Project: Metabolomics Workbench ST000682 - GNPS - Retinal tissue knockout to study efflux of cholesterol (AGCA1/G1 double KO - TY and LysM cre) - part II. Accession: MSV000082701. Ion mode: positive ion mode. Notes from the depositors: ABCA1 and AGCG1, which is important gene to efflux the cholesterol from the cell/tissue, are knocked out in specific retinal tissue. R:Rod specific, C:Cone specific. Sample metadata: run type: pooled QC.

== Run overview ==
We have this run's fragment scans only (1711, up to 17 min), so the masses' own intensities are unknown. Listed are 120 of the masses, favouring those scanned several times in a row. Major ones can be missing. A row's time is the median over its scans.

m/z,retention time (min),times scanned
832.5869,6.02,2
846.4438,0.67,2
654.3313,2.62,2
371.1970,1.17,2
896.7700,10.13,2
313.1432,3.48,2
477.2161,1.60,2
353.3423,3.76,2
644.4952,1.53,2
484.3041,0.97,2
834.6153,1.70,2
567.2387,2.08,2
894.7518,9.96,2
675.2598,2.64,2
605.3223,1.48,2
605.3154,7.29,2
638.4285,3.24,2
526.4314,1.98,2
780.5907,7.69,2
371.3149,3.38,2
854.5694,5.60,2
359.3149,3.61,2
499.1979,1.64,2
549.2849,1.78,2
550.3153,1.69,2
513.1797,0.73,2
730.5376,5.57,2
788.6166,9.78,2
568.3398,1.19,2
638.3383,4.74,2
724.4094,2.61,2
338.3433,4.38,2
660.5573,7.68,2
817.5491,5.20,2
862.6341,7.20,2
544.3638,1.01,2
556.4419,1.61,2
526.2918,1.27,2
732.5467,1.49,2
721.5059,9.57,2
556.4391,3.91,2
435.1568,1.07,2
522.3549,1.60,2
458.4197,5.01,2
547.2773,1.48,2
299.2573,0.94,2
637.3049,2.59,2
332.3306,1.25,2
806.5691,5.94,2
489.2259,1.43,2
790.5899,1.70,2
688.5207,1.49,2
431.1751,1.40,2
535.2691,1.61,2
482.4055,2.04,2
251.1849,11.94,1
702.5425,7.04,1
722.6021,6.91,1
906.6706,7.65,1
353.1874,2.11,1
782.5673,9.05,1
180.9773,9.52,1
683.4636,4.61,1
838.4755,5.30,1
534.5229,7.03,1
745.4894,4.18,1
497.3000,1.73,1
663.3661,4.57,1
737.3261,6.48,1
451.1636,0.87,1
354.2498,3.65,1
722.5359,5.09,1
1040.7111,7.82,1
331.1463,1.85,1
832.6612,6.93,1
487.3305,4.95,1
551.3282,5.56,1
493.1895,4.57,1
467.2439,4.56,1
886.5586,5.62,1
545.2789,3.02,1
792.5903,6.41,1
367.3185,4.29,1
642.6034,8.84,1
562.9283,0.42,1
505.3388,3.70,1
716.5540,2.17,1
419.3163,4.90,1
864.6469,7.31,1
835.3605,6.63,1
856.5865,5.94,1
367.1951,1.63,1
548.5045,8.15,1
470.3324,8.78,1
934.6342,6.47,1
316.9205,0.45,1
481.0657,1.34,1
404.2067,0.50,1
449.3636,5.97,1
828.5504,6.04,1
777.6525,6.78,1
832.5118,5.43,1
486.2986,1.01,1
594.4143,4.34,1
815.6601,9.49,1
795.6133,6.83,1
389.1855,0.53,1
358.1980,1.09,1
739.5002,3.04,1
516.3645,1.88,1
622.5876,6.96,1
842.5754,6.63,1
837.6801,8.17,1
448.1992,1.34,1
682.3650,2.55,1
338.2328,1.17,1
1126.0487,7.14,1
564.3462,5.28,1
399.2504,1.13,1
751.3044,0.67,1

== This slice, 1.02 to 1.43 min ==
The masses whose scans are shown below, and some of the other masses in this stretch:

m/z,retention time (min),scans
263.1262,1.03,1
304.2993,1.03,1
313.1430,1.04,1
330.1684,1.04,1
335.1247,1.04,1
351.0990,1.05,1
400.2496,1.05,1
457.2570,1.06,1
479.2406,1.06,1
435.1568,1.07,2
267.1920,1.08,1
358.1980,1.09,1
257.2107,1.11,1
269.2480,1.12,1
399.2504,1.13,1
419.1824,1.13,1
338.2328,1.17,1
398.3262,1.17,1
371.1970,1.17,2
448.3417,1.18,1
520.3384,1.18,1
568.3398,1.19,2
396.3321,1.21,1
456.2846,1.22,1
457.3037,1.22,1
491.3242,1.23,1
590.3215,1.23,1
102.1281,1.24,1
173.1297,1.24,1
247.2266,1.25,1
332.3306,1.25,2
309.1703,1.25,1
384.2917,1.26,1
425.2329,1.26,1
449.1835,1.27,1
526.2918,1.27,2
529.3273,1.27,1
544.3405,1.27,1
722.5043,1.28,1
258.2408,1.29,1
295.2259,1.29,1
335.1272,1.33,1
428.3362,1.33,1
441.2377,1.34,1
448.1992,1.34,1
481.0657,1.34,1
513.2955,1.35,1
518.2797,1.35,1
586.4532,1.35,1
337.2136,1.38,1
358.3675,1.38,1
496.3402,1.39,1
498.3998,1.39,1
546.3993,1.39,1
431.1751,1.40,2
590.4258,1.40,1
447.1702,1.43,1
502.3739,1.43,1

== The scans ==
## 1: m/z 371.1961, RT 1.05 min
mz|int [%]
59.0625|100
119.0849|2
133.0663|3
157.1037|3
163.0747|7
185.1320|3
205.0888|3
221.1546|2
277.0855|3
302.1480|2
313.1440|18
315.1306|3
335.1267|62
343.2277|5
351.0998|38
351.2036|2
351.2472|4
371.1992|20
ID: Ion formula C21H27N2O4+; adduct and structure open. This ion alone may not settle the call. Much of the strong signal is not assigned to this ion.

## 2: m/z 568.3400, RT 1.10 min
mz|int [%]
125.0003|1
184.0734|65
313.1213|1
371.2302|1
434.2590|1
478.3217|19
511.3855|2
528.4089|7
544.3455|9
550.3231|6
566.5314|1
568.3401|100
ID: Probably LPC 22:6, C30H50NO7P, as [M+H]+. Confidence 0.75.
Peak formulas, by exact mass:
184.0734 = C5H15NO4P+
478.3217 = C28H47O4P+•
568.3401 = C30H51NO7P+ precursor

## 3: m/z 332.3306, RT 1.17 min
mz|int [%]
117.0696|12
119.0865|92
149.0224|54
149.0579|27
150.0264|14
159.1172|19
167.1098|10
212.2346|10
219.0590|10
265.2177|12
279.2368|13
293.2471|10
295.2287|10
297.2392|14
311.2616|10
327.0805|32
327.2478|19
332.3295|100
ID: Ion formula C23H42N+; adduct and structure open. A better scan would help confirm this.

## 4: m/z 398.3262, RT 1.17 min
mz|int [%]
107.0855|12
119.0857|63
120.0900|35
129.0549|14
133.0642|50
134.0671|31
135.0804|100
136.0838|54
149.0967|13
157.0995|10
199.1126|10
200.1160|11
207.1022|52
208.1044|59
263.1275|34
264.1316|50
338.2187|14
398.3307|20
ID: Ion formula probably C23H44NO4+. Confidence 0.57.
Peak formulas, by exact mass:
107.0855 = C8H11+
119.0857 = C9H11+
129.0549 = C6H9O3+
133.0642 = C9H9O+
135.0804 = C9H11O+
149.0967 = C10H13O+
199.1126 = C14H15O+
207.1022 = C12H15O3+
398.3307 = C23H44NO4+ precursor

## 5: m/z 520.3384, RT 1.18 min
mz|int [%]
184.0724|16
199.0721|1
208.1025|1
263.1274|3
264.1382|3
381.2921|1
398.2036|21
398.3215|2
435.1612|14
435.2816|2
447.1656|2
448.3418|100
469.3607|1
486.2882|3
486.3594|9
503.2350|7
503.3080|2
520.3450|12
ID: Ion formula probably C26H51NO7P+. A better scan would help confirm this.

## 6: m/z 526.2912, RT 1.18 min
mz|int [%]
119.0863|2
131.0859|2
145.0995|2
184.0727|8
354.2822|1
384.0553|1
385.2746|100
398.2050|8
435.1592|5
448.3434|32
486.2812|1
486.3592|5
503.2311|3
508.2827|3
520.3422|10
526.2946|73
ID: Ion formula C27H45NO7P+; adduct and structure open. A better scan would help confirm this. Confidence 0.96.
Peak formulas, by exact mass:
184.0727 = C5H15NO4P+
385.2746 = C25H37O3+
526.2946 = C27H45NO7P+ precursor

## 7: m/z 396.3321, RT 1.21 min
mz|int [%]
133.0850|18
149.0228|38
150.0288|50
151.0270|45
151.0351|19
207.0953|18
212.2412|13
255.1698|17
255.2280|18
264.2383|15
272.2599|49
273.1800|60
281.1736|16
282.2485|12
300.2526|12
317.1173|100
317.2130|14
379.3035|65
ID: No confident match or formula.

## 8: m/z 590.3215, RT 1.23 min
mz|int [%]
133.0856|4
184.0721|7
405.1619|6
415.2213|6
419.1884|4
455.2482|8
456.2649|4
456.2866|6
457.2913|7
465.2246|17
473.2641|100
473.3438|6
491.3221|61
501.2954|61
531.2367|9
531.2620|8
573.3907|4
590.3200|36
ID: Comes out with scan 2, and the two masses fit one molecule, C30H50NO7P, as [M+H]+ there and [M+Na]+ here. Tentatively the lipid LPC 22:6 (C30H50NO7P, [M+Na]+). A better scan would help confirm this. Confidence 0.54.
Peak formulas, by exact mass:
415.2213 = C19H37NaO6P+
465.2246 = C22H37NNaO6P+•
590.3200 = C30H50NNaO7P+ precursor

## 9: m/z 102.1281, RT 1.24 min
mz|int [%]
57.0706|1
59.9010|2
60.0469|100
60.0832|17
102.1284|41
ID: Ion formula probably C6H16N+. Much of the strong signal is not assigned to this ion.

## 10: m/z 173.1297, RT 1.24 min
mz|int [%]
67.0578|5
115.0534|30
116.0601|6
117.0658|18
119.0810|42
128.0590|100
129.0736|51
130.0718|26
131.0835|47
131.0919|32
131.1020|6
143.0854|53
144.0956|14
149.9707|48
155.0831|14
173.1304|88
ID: Losses from the precursor: C3H6 to 131.0835. Low-mass fragments fit 119.0810 C4H11N2O2+, 117.0658 C4H9N2O2+.

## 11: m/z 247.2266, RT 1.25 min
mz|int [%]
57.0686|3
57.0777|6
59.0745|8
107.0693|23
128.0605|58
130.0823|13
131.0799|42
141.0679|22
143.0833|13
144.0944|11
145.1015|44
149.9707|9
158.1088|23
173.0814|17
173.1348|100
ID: Low-mass fragments fit 107.0693 C4H11O3+.

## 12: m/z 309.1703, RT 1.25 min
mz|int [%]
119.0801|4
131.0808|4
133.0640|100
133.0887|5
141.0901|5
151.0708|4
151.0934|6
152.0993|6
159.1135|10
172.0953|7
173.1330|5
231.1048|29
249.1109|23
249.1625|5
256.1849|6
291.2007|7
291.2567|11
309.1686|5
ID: Ion formula probably C17H25O5+. The call may need more than this one scan. Confidence 0.69.
Peak formulas, by exact mass:
133.0640 = C9H9O+
141.0901 = C8H13O2+
173.1330 = C13H17+
249.1109 = C14H17O4+ (C3H8O lost)
309.1686 = C17H25O5+ precursor

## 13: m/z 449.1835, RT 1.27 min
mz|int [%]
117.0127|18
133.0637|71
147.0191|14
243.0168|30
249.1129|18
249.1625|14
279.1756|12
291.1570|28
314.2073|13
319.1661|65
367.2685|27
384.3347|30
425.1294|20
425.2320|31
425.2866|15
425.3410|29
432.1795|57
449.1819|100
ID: Not annotated.

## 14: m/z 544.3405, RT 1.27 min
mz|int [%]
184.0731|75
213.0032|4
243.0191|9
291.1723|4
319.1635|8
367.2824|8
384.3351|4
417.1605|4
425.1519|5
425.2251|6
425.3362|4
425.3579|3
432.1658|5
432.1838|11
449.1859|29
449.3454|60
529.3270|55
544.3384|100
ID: C28H51NO7P+; most likely C28H50NO7P as [M+H]+. No structure assigned.

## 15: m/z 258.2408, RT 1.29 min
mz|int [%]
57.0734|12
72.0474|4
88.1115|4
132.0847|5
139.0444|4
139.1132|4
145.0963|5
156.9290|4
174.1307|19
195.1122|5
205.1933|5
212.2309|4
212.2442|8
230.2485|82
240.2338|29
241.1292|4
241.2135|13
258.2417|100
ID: Losses from the precursor: NH3 to 241.2135.

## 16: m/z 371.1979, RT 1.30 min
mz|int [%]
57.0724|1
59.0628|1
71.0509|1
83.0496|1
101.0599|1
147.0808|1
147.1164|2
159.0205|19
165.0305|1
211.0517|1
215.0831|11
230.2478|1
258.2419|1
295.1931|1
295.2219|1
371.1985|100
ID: Likely metal adduct ion. Confidence 0.51.

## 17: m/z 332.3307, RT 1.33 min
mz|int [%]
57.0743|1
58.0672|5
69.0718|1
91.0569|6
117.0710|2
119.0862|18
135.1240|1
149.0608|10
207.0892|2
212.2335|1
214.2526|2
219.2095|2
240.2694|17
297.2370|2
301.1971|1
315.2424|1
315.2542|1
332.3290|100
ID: Likely Benzyl-dimethyl-tetradecylammonium, CCCCCCCCCCCCCC[N+](C)(C)Cc1ccccc1 or a close isomer (C23H42N, [M]+). Confidence 0.77. Class: Benzene and substituted derivatives.
Peak formulas, by exact mass:
117.0710 = C9H9+
119.0862 = C9H11+
214.2526 = C14H32N+
219.2095 = C16H27+
240.2694 = C16H34N+ (C7H8 lost)
332.3290 = C23H42N+ precursor

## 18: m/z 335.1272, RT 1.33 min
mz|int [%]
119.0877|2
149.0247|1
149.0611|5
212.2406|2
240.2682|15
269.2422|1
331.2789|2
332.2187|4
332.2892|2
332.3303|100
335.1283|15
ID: Ion formula probably C19H20NaO4+. This ion alone may not settle the call. Much of the strong signal is not assigned to this ion.

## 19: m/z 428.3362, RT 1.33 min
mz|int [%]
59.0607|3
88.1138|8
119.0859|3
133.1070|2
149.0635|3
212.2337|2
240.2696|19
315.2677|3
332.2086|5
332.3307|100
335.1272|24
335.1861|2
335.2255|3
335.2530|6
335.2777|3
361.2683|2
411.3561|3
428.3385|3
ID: Tentative formulas, best first: C24H46NO5+ 0.59. Under C24H46NO5+: fragments: 332.3307 C23H42N+, 240.2696 C16H34N+.

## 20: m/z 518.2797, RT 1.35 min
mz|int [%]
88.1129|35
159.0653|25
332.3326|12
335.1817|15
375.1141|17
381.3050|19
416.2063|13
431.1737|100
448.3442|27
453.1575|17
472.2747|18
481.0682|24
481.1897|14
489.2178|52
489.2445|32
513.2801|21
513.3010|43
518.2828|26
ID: Ion formula probably C34H36N3O2+. Much of the strong signal is not assigned to this ion.

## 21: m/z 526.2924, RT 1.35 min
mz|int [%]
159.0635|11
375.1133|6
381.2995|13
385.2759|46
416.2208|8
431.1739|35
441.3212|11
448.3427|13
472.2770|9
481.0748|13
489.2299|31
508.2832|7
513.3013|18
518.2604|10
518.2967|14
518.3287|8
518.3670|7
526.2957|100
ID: Tentatively the lipid LPE 22:6 (C27H44NO7P, [M+H]+).

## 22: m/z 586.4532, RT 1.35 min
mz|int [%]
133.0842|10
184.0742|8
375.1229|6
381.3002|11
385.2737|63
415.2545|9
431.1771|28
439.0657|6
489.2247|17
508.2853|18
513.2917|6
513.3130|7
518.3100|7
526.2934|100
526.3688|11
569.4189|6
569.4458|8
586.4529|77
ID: Ion formula probably C29H64NO10+. A better scan would help confirm this. Much of the strong signal is not assigned to this ion.

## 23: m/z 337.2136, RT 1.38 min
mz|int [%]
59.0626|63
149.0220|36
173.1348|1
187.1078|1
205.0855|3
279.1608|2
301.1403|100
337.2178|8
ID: Likely metal adduct ion. Confidence 0.54.

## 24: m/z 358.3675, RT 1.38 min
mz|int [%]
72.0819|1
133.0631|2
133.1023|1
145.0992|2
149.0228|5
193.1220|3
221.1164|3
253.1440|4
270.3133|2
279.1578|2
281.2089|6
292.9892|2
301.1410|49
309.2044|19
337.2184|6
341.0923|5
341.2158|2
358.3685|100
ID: Ion formula probably C22H48NO2+. Possibly formed in the source.

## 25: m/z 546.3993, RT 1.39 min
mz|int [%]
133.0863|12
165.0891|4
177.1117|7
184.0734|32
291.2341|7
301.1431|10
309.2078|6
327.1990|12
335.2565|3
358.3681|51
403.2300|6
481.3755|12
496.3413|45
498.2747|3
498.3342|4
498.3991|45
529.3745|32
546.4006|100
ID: Losses from the precursor: NH3 to 529.3745.

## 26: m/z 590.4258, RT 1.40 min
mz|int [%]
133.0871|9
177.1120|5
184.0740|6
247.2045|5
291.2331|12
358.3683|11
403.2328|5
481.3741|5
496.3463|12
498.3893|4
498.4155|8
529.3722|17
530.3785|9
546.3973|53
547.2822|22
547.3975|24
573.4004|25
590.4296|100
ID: Ion formula probably C31H60NO9+. Confidence 0.78.
Peak formulas, by exact mass:
247.2045 = C17H27O+
291.2331 = C19H31O2+
358.3683 = C22H48NO2+
403.2328 = C20H35O8+
481.3741 = C25H53O8+
496.3463 = C24H50NO9+ (C7H10 lost)
498.4155 = C29H56NO5+ (C2H4O4 lost)
529.3722 = C29H53O8+ (C2H7NO lost)
546.3973 = C29H56NO8+ (C2H4O lost)
573.4004 = C31H57O9+ (NH3 lost)
590.4296 = C31H60NO9+ precursor

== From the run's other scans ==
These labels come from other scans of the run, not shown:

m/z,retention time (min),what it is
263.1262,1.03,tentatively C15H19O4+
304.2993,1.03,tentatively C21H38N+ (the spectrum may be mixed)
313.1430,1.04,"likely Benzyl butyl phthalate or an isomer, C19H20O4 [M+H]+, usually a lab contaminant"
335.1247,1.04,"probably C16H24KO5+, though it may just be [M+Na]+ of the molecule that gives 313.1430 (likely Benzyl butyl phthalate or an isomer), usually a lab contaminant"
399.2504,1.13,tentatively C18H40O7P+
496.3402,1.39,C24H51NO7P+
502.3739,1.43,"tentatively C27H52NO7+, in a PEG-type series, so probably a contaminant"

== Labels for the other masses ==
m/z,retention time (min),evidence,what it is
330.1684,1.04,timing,"probably [M+NH4]+ of the molecule that gives 313.1430 (likely Benzyl butyl phthalate or an isomer), usually a lab contaminant"
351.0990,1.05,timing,"probably [M+K]+ of the molecule that gives 313.1430 (likely Benzyl butyl phthalate or an isomer), usually a lab contaminant"
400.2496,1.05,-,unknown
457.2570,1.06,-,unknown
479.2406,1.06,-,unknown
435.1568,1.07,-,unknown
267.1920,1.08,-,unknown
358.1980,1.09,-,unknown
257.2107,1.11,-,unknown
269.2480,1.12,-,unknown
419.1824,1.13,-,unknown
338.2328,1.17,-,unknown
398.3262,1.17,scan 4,tentatively C23H44NO4+
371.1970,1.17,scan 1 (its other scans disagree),probably C21H27N2O4+ (the spectrum may be mixed)
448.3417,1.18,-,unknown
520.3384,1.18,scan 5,tentatively C26H51NO7P+
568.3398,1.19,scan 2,"likely LPC 22:6, C30H50NO7P [M+H]+"
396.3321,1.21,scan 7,unknown
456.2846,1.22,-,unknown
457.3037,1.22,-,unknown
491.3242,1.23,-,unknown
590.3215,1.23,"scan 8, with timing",probably [M+Na]+ of the molecule that gives 568.3398 (likely LPC 22:6)
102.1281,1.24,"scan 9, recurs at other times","tentatively C6H16N+ (the spectrum may be mixed) (perhaps background, or a peak's tail)"
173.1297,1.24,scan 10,unknown
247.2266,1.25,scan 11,unknown
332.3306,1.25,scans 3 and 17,"likely Benzyl-dimethyl-tetradecylammonium or an isomer, C23H42N [M]+, usually a lab contaminant"
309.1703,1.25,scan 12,tentatively C17H25O5+
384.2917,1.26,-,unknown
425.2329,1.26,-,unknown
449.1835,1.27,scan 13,unknown
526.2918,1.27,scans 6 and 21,"tentatively LPE 22:6, C27H44NO7P [M+H]+"
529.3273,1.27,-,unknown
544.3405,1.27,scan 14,probably C28H50NO7P [M+H]+
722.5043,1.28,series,"probably an ethoxylated polymer, one of a series 44.026 Da apart in neutral mass"
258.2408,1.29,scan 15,unknown
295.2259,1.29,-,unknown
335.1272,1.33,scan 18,tentatively C19H20NaO4+ (the spectrum may be mixed)
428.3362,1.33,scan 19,unknown
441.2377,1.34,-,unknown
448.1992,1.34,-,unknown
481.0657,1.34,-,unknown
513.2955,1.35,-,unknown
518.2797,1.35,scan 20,tentatively C34H36N3O2+ (the spectrum may be mixed)
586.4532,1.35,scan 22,tentatively C29H64NO10+ (the spectrum may be mixed)
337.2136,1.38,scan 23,probably a metal adduct ion
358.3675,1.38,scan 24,tentatively C22H48NO2+
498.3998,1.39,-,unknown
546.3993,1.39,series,"probably an ethoxylated polymer, one of a series 44.026 Da apart in neutral mass"
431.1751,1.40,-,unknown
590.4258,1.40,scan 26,"tentatively C31H60NO9+, in a PEG-type series, so probably a contaminant"
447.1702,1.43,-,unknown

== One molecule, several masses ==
- At 1.04 min, 3 masses probably come from one molecule, likely Benzyl butyl phthalate or an isomer (C19H20O4), usually a lab contaminant: 313.1430 [M+H]+, 330.1684 [M+NH4]+ and 351.0990 [M+K]+.
- At 1.19 min, 2 masses probably come from one molecule, likely LPC 22:6 (C30H50NO7P): 568.3398 [M+H]+ and 590.3215 [M+Na]+.